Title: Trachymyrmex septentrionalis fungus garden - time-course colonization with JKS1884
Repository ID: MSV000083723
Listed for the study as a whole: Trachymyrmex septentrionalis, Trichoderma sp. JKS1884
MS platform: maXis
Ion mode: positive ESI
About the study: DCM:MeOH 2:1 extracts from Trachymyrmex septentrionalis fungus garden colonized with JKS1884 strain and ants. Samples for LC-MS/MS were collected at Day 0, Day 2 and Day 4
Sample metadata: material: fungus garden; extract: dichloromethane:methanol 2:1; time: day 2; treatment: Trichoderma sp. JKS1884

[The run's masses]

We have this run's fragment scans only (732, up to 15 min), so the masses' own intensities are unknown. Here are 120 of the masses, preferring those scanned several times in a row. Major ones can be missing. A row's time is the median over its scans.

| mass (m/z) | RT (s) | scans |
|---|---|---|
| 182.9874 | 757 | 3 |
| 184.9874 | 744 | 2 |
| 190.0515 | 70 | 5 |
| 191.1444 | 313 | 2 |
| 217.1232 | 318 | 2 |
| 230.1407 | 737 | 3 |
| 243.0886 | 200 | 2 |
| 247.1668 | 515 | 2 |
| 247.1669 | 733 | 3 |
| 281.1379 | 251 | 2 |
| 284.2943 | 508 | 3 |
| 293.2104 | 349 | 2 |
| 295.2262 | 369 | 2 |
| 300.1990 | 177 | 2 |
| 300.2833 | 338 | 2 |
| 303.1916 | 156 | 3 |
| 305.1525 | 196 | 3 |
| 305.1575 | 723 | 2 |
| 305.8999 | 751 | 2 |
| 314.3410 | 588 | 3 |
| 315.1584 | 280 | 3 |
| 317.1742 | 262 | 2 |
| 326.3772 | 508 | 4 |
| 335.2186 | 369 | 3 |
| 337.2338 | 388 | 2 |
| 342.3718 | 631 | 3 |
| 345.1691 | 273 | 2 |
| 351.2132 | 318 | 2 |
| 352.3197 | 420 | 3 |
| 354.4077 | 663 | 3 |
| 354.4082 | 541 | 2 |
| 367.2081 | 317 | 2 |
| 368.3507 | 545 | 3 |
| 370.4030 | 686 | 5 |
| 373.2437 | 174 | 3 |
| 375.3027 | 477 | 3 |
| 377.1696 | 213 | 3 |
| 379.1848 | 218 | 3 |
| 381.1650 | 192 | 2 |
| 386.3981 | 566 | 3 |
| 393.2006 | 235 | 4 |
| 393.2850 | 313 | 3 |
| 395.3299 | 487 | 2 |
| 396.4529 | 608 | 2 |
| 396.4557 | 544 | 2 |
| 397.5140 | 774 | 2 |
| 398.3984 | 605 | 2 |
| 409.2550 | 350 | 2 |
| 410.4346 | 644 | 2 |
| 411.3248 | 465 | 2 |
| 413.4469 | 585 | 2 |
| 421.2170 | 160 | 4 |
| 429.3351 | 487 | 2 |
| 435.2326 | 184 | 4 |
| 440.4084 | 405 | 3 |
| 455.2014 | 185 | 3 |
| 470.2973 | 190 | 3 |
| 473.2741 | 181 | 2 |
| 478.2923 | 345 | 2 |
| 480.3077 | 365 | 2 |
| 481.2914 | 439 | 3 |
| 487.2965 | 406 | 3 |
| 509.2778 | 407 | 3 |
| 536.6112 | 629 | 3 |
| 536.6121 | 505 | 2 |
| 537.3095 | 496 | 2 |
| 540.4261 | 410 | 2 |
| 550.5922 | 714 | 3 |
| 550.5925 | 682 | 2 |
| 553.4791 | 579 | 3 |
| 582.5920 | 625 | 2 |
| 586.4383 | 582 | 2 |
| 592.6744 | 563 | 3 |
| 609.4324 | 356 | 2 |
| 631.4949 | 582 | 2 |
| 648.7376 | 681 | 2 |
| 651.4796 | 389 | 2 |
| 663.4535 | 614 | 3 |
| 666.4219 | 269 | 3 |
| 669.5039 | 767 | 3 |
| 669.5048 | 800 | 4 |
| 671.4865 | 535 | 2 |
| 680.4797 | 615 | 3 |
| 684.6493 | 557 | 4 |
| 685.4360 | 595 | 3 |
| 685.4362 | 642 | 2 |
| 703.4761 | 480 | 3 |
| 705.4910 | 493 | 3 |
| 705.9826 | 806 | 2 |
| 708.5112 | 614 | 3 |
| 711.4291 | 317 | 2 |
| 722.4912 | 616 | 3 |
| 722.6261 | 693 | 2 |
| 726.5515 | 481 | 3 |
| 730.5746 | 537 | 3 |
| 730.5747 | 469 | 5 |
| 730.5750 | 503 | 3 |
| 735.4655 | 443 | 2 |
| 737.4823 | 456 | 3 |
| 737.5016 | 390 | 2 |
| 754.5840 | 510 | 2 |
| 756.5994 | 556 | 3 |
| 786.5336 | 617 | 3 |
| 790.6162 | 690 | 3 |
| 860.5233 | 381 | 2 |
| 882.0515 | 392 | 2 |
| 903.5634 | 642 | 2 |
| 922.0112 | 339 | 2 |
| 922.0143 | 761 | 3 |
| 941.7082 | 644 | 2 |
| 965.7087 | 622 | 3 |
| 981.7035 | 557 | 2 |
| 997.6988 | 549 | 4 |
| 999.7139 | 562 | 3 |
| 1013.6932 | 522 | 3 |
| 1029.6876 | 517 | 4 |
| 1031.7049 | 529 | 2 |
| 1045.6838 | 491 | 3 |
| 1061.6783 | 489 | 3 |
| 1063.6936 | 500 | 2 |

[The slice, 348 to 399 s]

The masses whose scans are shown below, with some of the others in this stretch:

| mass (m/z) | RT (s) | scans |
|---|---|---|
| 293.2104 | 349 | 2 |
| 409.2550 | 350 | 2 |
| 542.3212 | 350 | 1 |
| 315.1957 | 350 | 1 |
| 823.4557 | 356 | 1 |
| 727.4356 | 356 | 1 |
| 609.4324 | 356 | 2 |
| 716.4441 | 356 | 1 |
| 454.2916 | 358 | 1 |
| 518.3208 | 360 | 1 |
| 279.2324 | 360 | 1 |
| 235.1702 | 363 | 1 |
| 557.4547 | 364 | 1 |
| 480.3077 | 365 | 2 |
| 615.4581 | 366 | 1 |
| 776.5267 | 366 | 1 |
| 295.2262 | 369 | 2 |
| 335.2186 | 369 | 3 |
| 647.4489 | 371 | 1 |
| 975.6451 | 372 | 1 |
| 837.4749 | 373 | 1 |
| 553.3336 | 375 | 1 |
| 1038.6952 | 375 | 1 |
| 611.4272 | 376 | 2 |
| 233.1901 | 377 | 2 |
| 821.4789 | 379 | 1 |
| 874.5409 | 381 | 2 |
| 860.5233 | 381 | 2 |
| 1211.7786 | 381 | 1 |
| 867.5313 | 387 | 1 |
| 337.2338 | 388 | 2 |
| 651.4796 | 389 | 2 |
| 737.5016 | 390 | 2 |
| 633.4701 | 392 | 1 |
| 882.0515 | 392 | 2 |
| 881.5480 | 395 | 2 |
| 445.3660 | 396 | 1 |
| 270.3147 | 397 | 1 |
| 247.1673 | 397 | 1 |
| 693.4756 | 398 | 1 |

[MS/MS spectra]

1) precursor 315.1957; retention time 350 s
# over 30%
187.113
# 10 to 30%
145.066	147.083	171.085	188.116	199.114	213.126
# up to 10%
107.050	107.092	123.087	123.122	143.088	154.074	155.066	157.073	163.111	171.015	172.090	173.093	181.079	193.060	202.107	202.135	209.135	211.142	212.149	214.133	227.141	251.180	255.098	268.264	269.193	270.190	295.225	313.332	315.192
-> Tentatively CC(C)c1ccc2c(c1)C(=O)CC1C(C)(C(=O)O)CCCC21C or a related isomer (C20H26O3, [M+H]+). This scan alone may not settle the call.
Peaks:
  107.050 C7H7O+
  145.066 C10H9O+
  187.113 C13H15O+
  199.114 C14H15O+
  251.180 C19H23+ (CH2O2 + H2O lost)
Candidates for C20H26O3 [M+H]+, with the chance of each:
  0.38 CC(C)c1ccc2c(c1)C(=O)CC1C(C)(C(=O)O)CCCC21C
  0.62 none of these

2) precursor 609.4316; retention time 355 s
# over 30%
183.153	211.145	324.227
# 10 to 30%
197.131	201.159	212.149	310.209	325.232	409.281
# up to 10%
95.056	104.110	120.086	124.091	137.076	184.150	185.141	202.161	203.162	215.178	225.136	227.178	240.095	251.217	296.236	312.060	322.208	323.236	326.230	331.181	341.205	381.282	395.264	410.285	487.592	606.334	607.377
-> Ion C31H57N6O6+, likely [M+H]+ of C31H56N6O6; structure open.
Peaks:
  211.145 C11H19N2O2+
  215.178 C11H23N2O2+
  296.236 C16H30N3O2+
  310.209 C11H28N5O5+
  395.264 C15H35N6O6+
Candidates for C31H56N6O6 [M+H]+, with the chance of each:
  0.12 CCC(C)C(NC(=O)C1CCCN1)C(=O)NC(CC(C)C)C(=O)NC(C)(C)C(=O)N1CCCC1C(=O)NC(CO)C(C)C
  0.88 none of these

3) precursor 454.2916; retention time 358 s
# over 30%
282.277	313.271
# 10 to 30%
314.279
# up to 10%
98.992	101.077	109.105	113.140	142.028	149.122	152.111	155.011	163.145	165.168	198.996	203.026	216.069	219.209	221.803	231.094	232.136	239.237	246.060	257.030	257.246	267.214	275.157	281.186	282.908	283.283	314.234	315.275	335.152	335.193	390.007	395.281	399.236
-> The ion is C21H45NO7P+. This scan alone may not settle the call.

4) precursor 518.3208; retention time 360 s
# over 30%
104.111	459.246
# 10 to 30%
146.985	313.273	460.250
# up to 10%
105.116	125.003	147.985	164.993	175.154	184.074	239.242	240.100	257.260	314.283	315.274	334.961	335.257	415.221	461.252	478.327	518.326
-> The ion is C24H50NNaO7P+. This scan alone may not settle the call.

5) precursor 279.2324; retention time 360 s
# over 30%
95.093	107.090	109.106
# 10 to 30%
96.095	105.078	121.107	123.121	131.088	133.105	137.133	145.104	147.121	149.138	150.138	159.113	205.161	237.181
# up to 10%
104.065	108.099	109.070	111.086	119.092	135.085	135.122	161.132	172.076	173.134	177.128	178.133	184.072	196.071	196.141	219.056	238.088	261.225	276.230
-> Tentative composition C18H31O2+. Much of the strong signal is not assigned to this ion.

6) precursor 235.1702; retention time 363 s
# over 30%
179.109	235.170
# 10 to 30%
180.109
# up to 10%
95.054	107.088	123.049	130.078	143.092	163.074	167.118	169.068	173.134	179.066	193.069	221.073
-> The ion is C15H23O2+. This scan alone may not settle the call. Much of the strong signal is not assigned to this ion.

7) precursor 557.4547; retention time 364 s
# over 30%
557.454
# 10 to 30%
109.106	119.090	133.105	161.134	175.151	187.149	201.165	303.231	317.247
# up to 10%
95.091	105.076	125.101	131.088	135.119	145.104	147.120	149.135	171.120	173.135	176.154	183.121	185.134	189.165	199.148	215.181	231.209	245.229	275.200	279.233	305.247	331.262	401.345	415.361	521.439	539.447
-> Neutral losses: H2O to 539.447, 2 H2O to 521.439. Low-mass fragments fit 161.134 C12H17+.

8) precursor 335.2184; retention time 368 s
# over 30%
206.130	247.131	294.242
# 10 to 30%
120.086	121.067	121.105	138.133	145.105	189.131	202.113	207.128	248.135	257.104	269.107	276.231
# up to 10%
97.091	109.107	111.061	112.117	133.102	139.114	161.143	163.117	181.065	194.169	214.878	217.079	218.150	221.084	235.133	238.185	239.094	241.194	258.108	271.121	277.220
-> Tentative composition C18H32NaO4+. This scan alone may not settle the call. Much of the strong signal is not assigned to this ion.

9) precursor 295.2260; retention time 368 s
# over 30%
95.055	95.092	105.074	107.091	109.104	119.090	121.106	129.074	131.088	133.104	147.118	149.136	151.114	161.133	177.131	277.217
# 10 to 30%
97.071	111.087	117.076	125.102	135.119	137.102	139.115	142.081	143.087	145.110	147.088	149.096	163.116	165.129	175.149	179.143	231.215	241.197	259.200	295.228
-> The ion is C18H31O3+. This scan alone may not settle the call. Much of the strong signal is not assigned to this ion.

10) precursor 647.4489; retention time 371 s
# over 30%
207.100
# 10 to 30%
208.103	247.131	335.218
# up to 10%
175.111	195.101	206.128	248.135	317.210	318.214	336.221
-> Tentative composition C36H64NaO8+.
Peaks:
  207.100 C10H16NaO3+
  247.131 C13H20NaO3+

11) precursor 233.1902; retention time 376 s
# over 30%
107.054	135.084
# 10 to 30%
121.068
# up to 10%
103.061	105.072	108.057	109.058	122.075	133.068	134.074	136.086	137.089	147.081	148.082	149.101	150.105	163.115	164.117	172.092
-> Tentative composition C16H25O+. This scan alone may not settle the call. Much of the strong signal is not assigned to this ion.

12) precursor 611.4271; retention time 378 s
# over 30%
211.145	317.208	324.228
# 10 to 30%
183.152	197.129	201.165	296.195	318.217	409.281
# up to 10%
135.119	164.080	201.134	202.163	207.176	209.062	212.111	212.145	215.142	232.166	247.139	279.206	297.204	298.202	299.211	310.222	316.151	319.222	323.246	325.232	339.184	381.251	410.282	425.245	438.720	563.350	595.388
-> Tentative composition C36H60NaO6+. Another ion of the same compound would help confirm this.

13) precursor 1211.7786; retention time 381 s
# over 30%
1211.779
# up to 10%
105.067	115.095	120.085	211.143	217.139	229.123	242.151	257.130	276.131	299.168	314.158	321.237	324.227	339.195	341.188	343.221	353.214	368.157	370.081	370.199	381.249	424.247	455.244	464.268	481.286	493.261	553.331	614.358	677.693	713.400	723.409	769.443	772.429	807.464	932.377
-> Tentative composition C59H104N12NaO13+. Another ion of the same compound would help confirm this.
Peaks:
  229.123 C15H17O2+
  242.151 C11H20N3O3+
  321.237 C11H29N8O3+
  1211.779 C59H104N12NaO13+ precursor

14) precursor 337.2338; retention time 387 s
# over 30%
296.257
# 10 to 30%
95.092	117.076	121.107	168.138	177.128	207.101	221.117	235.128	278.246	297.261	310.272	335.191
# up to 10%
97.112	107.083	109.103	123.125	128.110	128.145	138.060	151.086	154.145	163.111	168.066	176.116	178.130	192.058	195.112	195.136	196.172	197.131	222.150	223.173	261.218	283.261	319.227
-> Tentative composition C18H34NaO4+. This scan alone may not settle the call. Much of the strong signal is not assigned to this ion.

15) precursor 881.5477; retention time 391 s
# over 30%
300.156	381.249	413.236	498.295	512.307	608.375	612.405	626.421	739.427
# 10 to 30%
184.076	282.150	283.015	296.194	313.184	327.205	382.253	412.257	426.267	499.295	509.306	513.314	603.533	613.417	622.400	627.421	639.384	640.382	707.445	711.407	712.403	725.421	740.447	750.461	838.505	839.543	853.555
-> Neutral losses: CO to 853.555, C2H2O to 839.543.

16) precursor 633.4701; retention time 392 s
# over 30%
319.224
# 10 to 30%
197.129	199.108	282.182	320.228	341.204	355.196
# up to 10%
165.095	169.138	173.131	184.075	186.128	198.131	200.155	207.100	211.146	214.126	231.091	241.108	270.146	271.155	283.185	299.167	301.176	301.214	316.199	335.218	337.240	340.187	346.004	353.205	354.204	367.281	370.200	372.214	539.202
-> Tentative composition C36H66NaO7+. Another ion of the same compound would help confirm this.
Peaks:
  207.100 C10H16NaO3+
  299.167 C19H23O3+
  319.224 C18H32NaO3+

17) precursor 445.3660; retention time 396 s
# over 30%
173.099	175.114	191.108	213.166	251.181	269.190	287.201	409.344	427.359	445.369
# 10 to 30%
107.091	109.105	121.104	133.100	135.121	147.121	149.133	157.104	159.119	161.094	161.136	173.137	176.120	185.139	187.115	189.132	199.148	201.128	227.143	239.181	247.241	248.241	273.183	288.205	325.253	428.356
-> Tentative composition C29H49O3+. This scan alone may not settle the call.

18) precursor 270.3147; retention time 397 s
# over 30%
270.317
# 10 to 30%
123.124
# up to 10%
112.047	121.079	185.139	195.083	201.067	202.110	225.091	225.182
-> The ion is C18H40N+.

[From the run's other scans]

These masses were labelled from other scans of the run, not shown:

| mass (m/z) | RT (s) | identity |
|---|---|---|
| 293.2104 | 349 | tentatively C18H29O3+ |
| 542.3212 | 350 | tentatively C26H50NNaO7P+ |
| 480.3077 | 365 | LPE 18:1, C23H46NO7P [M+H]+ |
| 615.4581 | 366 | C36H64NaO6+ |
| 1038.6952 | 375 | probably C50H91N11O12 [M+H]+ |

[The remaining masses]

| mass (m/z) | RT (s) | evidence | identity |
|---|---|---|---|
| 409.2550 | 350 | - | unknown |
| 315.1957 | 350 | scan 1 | tentatively CC(C)c1ccc2c(c1)C(=O)CC1C(C)(C(=O)O)CCCC21C or an isomer, C20H26O3 [M+H]+ |
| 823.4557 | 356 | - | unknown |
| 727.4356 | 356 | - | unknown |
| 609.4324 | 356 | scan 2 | probably C31H56N6O6 [M+H]+ |
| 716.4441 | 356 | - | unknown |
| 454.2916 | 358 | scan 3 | probably C21H45NO7P+ |
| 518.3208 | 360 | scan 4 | probably C24H50NNaO7P+ |
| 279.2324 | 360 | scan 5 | tentatively C18H31O2+ (the spectrum may be mixed) |
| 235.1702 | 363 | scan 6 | probably C15H23O2+ (the spectrum may be mixed) |
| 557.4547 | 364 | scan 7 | unknown |
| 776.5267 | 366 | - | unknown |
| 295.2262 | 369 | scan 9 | probably C18H31O3+ (the spectrum may be mixed) |
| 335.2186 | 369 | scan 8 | tentatively C18H32NaO4+ (the spectrum may be mixed) |
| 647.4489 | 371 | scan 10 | tentatively C36H64NaO8+ |
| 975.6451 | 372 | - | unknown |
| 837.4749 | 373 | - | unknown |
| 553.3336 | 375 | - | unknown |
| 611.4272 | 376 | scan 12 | tentatively C36H60NaO6+ |
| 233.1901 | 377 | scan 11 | tentatively C16H25O+ (the spectrum may be mixed) |
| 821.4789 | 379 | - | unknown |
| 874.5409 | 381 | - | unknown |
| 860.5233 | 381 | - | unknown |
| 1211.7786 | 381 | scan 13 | tentatively C59H104N12NaO13+ |
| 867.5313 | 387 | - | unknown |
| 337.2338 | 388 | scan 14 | tentatively C18H34NaO4+ (the spectrum may be mixed) |
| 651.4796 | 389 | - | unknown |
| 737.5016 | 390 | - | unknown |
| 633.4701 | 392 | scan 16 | tentatively C36H66NaO7+ |
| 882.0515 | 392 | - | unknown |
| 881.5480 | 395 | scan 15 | unknown |
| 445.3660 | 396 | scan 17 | tentatively C29H49O3+ |
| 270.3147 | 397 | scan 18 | probably C18H40N+ |
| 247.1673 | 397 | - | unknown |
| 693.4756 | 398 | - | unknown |